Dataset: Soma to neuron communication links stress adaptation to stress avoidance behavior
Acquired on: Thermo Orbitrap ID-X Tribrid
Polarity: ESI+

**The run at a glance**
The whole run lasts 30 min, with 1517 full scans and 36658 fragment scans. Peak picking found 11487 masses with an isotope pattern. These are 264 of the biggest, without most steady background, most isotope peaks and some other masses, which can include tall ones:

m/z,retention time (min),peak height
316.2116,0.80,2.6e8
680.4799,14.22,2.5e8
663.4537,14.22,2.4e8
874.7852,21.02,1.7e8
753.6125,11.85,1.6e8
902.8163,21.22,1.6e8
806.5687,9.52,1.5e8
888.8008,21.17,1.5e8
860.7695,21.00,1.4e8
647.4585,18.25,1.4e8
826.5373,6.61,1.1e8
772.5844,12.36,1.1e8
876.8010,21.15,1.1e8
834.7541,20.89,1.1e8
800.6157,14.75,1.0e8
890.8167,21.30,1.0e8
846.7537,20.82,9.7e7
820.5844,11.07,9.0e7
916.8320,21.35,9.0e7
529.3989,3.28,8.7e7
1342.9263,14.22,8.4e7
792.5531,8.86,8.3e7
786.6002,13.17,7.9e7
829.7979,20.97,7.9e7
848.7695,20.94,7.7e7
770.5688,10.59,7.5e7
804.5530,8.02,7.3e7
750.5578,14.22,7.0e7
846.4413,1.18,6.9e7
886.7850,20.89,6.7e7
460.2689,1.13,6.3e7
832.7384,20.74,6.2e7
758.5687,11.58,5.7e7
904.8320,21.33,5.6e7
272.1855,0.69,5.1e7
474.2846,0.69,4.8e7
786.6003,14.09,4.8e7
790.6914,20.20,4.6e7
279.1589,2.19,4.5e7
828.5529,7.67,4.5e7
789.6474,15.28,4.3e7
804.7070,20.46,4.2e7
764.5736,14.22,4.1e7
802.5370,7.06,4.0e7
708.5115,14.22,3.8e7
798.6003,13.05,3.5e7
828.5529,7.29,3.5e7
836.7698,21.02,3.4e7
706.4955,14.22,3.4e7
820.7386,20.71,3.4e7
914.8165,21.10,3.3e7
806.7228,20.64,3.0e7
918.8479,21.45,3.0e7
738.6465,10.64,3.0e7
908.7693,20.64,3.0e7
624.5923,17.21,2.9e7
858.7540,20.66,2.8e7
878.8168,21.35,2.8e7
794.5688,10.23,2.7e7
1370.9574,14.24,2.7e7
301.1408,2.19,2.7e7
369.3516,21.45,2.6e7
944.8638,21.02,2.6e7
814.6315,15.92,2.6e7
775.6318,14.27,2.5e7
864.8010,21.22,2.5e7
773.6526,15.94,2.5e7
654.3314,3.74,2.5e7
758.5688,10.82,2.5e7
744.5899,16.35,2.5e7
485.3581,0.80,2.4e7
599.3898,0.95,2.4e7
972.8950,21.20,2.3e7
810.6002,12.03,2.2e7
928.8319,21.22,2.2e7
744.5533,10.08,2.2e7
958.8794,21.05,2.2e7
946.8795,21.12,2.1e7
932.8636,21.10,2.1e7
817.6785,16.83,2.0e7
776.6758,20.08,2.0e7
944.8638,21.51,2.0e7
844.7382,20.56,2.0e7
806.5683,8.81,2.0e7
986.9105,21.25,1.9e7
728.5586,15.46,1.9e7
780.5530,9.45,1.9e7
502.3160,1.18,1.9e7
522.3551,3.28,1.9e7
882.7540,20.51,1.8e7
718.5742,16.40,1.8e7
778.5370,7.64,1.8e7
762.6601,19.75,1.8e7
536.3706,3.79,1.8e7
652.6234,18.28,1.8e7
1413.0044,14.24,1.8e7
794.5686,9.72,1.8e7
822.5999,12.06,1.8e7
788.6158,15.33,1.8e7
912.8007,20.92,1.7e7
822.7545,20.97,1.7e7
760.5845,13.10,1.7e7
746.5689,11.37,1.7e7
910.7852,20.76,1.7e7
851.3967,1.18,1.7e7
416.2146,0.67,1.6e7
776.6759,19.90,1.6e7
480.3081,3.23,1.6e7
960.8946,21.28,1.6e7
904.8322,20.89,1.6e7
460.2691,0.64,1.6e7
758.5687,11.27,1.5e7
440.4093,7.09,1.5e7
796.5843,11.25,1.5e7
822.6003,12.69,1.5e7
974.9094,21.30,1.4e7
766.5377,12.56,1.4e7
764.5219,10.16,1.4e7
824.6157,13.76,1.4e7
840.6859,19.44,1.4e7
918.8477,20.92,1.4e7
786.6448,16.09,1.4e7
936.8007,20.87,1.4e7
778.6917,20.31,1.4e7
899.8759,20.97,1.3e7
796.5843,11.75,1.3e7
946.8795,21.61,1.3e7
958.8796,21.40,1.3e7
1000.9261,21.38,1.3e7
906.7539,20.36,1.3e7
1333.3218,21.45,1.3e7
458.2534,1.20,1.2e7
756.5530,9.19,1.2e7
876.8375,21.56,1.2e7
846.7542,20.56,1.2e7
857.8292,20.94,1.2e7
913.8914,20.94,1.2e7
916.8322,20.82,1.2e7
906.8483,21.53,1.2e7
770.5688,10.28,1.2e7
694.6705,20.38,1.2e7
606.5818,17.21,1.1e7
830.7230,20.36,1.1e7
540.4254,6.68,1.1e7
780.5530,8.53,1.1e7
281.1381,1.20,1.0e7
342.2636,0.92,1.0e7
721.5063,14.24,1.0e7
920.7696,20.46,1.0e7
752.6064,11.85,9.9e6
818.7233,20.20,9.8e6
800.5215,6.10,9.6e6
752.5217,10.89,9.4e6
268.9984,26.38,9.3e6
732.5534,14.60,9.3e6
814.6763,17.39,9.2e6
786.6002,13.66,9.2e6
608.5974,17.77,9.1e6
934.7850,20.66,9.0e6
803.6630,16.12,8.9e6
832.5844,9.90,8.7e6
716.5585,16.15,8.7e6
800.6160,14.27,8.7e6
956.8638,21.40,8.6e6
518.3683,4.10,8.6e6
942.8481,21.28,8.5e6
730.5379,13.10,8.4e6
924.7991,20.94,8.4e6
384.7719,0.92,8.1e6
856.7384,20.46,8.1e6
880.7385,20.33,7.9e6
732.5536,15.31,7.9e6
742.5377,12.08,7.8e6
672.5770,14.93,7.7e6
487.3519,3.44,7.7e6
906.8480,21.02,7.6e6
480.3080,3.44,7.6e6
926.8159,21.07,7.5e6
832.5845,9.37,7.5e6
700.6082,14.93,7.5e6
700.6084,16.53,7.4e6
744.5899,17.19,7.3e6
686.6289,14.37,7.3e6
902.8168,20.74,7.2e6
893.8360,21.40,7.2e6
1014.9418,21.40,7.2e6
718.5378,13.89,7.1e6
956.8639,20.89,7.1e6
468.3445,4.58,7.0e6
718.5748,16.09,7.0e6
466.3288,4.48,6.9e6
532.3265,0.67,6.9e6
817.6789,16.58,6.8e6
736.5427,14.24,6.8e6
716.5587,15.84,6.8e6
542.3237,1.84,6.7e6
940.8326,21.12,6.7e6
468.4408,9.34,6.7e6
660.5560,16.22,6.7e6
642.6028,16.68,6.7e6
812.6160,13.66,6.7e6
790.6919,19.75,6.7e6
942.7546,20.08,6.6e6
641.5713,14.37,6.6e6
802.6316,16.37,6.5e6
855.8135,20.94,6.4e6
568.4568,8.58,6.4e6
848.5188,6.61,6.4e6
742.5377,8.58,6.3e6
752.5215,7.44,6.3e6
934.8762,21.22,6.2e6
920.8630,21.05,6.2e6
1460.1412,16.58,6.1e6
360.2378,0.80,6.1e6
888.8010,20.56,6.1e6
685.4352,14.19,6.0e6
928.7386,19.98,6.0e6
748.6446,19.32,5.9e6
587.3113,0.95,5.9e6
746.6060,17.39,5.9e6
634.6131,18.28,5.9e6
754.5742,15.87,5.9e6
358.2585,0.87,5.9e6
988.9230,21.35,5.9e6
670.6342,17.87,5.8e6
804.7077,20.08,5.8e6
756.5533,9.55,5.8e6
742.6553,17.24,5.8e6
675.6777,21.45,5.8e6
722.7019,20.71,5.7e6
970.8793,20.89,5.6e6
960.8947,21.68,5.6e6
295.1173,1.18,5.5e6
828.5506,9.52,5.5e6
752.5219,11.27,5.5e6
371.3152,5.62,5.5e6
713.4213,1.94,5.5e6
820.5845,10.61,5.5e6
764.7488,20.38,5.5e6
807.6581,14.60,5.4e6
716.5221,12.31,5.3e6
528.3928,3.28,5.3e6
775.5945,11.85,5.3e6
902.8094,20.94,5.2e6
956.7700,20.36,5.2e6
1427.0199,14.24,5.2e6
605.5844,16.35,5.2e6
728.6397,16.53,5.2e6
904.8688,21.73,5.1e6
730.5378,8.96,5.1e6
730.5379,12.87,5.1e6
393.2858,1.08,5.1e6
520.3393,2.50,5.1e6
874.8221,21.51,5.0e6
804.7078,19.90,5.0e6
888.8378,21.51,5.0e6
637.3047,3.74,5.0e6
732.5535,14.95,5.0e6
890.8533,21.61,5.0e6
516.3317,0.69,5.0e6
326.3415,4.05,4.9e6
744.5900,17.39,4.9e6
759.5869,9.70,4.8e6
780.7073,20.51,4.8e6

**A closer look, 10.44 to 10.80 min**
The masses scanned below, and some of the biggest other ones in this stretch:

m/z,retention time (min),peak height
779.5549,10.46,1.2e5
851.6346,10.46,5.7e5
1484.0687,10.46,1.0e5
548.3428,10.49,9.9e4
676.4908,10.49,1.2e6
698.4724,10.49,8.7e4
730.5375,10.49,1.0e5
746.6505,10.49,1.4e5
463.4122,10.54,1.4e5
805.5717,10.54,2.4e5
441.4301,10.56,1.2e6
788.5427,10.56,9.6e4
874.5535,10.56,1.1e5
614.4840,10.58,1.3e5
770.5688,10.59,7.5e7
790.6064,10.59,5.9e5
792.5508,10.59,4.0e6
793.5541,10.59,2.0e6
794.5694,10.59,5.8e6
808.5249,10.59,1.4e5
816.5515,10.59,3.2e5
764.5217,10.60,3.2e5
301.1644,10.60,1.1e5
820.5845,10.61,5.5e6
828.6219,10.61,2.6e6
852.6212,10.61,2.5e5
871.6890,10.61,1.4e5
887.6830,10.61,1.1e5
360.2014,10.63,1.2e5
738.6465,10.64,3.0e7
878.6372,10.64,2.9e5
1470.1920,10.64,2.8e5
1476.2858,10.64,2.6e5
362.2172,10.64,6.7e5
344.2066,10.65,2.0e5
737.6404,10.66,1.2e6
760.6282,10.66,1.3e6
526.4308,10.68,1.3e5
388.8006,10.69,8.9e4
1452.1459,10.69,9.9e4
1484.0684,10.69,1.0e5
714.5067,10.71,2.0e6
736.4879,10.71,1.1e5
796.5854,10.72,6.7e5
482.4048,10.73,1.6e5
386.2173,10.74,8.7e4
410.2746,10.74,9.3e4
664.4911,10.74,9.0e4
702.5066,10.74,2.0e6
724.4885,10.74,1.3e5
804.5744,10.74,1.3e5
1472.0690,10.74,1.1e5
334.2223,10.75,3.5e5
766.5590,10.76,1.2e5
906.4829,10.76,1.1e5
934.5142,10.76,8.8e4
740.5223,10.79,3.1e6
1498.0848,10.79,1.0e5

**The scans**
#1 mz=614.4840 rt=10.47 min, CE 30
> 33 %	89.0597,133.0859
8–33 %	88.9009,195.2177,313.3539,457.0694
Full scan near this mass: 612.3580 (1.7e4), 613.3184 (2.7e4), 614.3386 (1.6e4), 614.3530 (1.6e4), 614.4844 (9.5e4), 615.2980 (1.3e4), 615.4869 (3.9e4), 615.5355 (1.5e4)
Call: Ion formula probably C31H68NO10+. Confidence 0.55.
Fragment ions: m/z 133.0859 C6H13O3+ | m/z 89.0597 C4H9O2+
Possible structures for C31H64O10 [M+NH4]+ (probability): CCCCCCCCCCCCCOCCOCCOCCOCCOCCOCCOCCOCCOCCO (0.16) | not listed (0.84)

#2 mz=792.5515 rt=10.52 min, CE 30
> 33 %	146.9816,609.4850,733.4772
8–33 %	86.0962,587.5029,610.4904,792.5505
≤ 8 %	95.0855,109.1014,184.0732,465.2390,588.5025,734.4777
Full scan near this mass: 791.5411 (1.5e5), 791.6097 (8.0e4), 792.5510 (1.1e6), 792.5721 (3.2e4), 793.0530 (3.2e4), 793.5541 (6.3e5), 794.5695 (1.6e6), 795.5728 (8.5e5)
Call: Ion formula probably C43H80NNaO8P+. Confidence 0.57.
Fragment ions: m/z 792.5505 C43H80NNaO8P+ precursor | m/z 733.4772 C40H71NaO8P+ (C3H9N lost) | m/z 587.5029 C38H67O4+ | m/z 146.9816 C2H5NaO4P+ | m/z 86.0962 C5H12N+

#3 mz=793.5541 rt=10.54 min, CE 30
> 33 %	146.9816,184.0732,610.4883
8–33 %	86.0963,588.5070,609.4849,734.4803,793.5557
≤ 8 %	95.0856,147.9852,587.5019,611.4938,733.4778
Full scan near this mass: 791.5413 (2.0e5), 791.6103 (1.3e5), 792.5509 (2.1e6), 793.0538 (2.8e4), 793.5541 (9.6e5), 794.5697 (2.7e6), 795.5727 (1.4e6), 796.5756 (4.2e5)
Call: Losses from the precursor: C3H9N to 734.4803. Low-mass fragments fit 86.0963 C5H12N+. Formula: undetermined. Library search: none.

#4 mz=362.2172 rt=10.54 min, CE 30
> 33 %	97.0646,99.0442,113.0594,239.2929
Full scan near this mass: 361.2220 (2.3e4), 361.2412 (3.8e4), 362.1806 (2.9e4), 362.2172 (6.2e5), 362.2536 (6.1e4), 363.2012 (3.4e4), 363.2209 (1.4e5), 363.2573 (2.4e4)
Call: Ion formula probably C17H32NO7+. Confidence 0.64.
Fragment ions: m/z 113.0594 C6H9O2+ | m/z 99.0442 C5H7O2+ | m/z 97.0646 C6H9O+
Possible structures for C17H28O7 [M+NH4]+ (probability): [6-oxo-6-(2-prop-2-enoyloxyethoxy)hexyl] 6-hydroxyhexanoate, C=CC(=O)OCCOC(=O)CCCCCOC(=O)CCCCCO (0.26) | not listed (0.74)

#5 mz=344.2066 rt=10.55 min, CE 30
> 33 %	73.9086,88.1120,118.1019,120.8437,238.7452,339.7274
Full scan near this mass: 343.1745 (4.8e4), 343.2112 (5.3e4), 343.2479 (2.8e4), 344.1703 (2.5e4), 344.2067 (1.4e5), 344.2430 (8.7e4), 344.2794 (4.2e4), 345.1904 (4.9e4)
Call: Ion formula probably C17H30NO6+. This ion alone may not settle the call. Some main peaks are unassigned, so the spectrum may be mixed. The spectrum may be mixed.

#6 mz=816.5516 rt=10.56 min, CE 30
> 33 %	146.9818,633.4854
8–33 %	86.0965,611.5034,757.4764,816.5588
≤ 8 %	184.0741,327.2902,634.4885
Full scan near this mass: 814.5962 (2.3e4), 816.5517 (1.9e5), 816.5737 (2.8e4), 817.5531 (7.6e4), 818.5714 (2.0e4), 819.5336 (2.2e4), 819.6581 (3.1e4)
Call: Ion C45H80NNaO8P+, likely [M+Na]+ of C45H80NO8P; structure open. Confidence 0.84. Class: Glycerophospholipids.
Fragment ions: m/z 816.5588 C45H80NNaO8P+ precursor | m/z 757.4764 C42H71NaO8P+ (C3H9N lost) | m/z 611.5034 C40H67O4+ | m/z 146.9818 C2H5NaO4P+ | m/z 86.0965 C5H12N+

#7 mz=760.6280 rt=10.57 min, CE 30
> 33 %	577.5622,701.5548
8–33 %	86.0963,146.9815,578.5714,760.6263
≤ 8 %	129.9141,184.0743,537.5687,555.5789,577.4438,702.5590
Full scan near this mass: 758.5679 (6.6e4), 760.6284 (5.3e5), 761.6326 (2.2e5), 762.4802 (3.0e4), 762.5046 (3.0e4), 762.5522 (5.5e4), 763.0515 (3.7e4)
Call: Losses from the precursor: C3H9N to 701.5548. Low-mass fragments fit 86.0963 C5H12N+. Formula: undetermined. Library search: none.

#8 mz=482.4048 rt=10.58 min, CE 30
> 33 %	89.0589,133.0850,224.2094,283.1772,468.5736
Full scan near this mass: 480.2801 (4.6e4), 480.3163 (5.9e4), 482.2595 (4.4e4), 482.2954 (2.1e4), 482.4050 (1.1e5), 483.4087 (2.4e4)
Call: Ion C25H56NO7+, likely [M+NH4]+ of C25H52O7; structure open. Confidence 0.92. Class: Organooxygen compounds. This scan alone may not settle the call.

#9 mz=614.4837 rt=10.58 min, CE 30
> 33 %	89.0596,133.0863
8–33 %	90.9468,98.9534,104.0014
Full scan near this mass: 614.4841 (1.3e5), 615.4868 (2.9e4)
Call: Ion C31H68NO10+, likely [M+NH4]+ of C31H64O10; structure open. Confidence 0.72.
Fragment ions: m/z 133.0863 C6H13O3+ | m/z 89.0596 C4H9O2+
Possible structures for C31H64O10 [M+NH4]+ (probability): CCCCCCCCCCCCCOCCOCCOCCOCCOCCOCCOCCOCCOCCO (0.18) | not listed (0.82)

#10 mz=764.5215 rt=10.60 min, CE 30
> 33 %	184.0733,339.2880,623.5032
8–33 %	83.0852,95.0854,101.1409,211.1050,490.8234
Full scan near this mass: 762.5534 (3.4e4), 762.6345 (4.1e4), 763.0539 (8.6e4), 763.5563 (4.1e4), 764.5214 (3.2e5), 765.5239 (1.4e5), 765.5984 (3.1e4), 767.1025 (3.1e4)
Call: Composition C43H75NO8P+; not identified further. Confidence 1.00. Class: Glycerophospholipids.
Fragment ions: m/z 623.5032 C41H67O4+ (C2H8NO4P lost) | m/z 339.2880 C21H39O3+ | m/z 184.0733 C5H15NO4P+ | m/z 95.0854 C7H11+ | m/z 83.0852 C6H11+

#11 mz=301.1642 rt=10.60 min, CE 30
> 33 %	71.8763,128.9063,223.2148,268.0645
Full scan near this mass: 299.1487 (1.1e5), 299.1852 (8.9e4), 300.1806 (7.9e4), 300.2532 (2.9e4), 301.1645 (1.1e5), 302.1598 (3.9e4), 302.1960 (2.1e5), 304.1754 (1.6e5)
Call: Ion formula probably C15H25O6+. This ion alone may not settle the call. Some main peaks are unassigned, so the spectrum may be mixed.

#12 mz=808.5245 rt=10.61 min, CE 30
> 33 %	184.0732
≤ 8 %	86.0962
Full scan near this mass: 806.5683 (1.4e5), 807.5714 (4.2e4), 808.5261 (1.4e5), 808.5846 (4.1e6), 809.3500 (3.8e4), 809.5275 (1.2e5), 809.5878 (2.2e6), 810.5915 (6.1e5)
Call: Comes out with scan 2, and together they fit one molecule, C43H80NO8P, as [M+Na]+ there and [M+K]+ here. The ion is then C43H80KNO8P+.

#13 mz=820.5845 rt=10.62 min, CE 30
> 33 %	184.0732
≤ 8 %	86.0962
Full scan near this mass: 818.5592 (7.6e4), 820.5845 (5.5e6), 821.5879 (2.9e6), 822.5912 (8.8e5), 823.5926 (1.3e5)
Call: Ion C47H83NO8P+, likely [M+H]+ of C47H82NO8P; structure open. Confidence 0.96. Class: Glycerophospholipids.
Fragment ions: m/z 184.0732 C5H15NO4P+

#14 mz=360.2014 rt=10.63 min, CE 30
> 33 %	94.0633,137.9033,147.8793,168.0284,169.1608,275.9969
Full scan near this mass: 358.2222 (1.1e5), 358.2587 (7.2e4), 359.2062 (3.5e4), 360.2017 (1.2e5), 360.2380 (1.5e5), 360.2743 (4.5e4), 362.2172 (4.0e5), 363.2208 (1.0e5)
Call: Ion formula probably C17H30NO7+. This ion alone may not settle the call. Some main peaks are unassigned, so the spectrum may be mixed. The spectrum may be mixed.

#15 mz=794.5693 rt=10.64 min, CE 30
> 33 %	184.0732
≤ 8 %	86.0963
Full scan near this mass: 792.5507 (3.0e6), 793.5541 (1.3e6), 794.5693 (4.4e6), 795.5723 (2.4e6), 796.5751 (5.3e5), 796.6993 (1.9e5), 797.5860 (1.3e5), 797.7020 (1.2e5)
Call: Composition C45H81NO8P+; not identified further. Confidence 1.00. Class: Glycerophospholipids.
Fragment ions: m/z 184.0732 C5H15NO4P+

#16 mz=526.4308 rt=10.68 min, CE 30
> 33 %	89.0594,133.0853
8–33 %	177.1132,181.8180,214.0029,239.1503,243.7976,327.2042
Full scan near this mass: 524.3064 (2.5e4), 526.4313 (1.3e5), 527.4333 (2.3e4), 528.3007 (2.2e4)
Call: Composition C27H60NO8+; not identified further. Confidence 0.99. Class: Organooxygen compounds.
Fragment ions: m/z 239.1503 C13H21NO3+•

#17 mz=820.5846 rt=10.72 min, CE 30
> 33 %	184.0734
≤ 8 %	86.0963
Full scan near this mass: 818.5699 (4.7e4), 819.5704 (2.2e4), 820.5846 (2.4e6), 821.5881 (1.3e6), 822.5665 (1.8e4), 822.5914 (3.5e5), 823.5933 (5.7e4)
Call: Ion C47H83NO8P+, likely [M+H]+ of C47H82NO8P; structure open. Confidence 0.96. Class: Glycerophospholipids.
Fragment ions: m/z 184.0734 C5H15NO4P+

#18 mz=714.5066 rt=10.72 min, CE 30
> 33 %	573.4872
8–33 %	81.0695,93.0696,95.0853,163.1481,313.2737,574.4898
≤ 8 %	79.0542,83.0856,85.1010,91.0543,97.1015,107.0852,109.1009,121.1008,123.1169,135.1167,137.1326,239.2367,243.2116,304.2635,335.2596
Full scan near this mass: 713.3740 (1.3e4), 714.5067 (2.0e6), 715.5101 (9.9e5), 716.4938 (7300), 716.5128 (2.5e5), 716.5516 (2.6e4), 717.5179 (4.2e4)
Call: Lipid: PE 34:3 (C39H72NO8P, [M+H]+).
Fragment ions: m/z 573.4872 C37H65O4+ (C2H8NO4P lost) | m/z 313.2737 C19H37O3+ | m/z 239.2367 C16H31O+ | m/z 163.1481 C12H19+ | m/z 123.1169 C9H15+ | m/z 121.1008 C9H13+ | m/z 109.1009 C8H13+ | m/z 107.0852 C8H11+ | m/z 95.0853 C7H11+ | m/z 93.0696 C7H9+ | m/z 85.1010 C6H13+ | m/z 83.0856 C6H11+ | m/z 81.0695 C6H9+ | m/z 79.0542 C6H7+

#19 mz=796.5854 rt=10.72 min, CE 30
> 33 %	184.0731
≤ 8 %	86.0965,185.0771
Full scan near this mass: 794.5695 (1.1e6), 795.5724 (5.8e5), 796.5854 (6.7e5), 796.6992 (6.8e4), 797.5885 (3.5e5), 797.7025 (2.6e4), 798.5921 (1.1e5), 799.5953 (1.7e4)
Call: Ion C45H83NO8P+, likely [M+H]+ of C45H82NO8P; structure open. Confidence 0.98. Class: Glycerophospholipids.
Fragment ions: m/z 184.0731 C5H15NO4P+

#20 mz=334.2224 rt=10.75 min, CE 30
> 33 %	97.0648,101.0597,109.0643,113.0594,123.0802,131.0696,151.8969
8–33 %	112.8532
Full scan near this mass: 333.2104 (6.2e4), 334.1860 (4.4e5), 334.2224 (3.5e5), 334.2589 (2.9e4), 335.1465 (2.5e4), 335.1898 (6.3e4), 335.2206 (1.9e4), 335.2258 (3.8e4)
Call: Composition C16H32NO6+; not identified further. Confidence 0.95.
Fragment ions: m/z 131.0696 C6H11O3+ | m/z 123.0802 C8H11O+ | m/z 113.0594 C6H9O2+ | m/z 109.0643 C7H9O+ | m/z 101.0597 C5H9O2+ | m/z 97.0648 C6H9O+

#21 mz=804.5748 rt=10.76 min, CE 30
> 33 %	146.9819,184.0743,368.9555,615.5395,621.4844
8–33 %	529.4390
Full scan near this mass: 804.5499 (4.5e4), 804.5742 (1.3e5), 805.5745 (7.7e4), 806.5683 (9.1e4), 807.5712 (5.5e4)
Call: Ion formula probably C43H83NO10P+. This scan alone may not settle the call.

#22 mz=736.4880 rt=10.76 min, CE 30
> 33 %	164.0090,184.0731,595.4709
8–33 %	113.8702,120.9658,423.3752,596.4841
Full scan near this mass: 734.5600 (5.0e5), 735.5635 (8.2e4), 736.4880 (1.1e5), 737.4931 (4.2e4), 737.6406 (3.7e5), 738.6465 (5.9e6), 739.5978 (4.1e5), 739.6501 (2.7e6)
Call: Comes out with scan 18, and together they fit one molecule, C39H72NO8P, as [M+H]+ there and [M+Na]+ here. That would make the ion C39H72NNaO8P+.
Fragment ions: m/z 595.4709 C35H66NO4P+• | m/z 164.0090 C2H8NNaO4P+

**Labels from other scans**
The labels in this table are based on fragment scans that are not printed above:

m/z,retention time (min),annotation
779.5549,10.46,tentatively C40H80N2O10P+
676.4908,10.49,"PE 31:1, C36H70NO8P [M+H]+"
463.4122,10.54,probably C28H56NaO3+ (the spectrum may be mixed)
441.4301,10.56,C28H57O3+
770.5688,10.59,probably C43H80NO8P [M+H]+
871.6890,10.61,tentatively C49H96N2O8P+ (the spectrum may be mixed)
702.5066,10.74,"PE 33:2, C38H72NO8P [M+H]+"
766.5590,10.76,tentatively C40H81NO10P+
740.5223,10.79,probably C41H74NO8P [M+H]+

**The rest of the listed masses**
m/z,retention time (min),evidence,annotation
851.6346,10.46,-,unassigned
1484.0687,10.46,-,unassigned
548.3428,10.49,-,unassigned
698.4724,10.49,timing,probably [M+Na]+ of the molecule that gives 676.4908 (PE 31:1)
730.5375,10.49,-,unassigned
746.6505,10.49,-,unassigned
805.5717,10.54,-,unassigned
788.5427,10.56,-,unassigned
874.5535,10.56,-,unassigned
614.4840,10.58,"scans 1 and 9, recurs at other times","probably C31H64O10 [M+NH4]+ (perhaps background, or a peak's tail)"
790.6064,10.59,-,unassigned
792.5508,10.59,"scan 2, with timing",probably [M+Na]+ of the molecule that gives 770.5688 (C43H80NO8P)
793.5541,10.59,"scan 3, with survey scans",probably an isotope peak of 792.5508
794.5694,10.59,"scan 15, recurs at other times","C45H81NO8P+ (perhaps background, or a peak's tail)"
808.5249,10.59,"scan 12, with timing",probably [M+K]+ of the molecule that gives 770.5688 (C43H80NO8P)
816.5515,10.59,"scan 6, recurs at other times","probably C45H80NO8P [M+Na]+ (perhaps background, or a peak's tail)"
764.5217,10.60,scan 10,C43H75NO8P+
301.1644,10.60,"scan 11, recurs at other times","tentatively C15H25O6+ (the spectrum may be mixed) (perhaps background, or a peak's tail)"
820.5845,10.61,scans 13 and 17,probably C47H82NO8P [M+H]+
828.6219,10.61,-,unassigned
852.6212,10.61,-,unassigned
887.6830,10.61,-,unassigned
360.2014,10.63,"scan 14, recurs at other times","tentatively C17H30NO7+ (the spectrum may be mixed) (perhaps background, or a peak's tail)"
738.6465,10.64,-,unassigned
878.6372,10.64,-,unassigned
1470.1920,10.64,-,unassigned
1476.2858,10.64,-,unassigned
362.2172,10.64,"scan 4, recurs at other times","tentatively C17H32NO7+ (perhaps background, or a peak's tail)"
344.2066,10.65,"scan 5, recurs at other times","tentatively C17H30NO6+ (the spectrum may be mixed) (perhaps background, or a peak's tail)"
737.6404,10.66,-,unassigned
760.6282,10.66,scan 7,unassigned
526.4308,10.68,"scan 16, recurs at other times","C27H60NO8+ (perhaps background, or a peak's tail)"
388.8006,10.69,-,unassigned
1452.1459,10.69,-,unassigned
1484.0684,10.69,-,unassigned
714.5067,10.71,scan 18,"PE 34:3, C39H72NO8P [M+H]+"
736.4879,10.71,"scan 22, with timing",probably [M+Na]+ of the molecule that gives 714.5067 (PE 34:3)
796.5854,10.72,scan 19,probably C45H82NO8P [M+H]+
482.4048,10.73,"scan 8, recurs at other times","probably C25H52O7 [M+NH4]+ (perhaps background, or a peak's tail)"
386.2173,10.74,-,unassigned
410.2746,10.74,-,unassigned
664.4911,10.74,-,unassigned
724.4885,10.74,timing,probably [M+Na]+ of the molecule that gives 702.5066 (PE 33:2)
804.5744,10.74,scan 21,tentatively C43H83NO10P+
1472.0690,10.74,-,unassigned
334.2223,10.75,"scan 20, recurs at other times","C16H32NO6+ (perhaps background, or a peak's tail)"
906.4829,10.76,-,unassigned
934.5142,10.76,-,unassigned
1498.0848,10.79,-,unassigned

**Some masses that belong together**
- At 10.49 min, 2 masses probably come from one molecule, PE 31:1 (C36H70NO8P): 676.4908 [M+H]+ and 698.4724 [M+Na]+.
- At 10.59 min, 3 masses probably come from one molecule, C43H80NO8P: 770.5688 [M+H]+, 792.5508 [M+Na]+ and 808.5249 [M+K]+.
- At 10.71 min, 2 masses probably come from one molecule, PE 34:3 (C39H72NO8P): 714.5067 [M+H]+ and 736.4879 [M+Na]+.
- At 10.74 min, 2 masses probably come from one molecule, PE 33:2 (C38H72NO8P): 702.5066 [M+H]+ and 724.4885 [M+Na]+.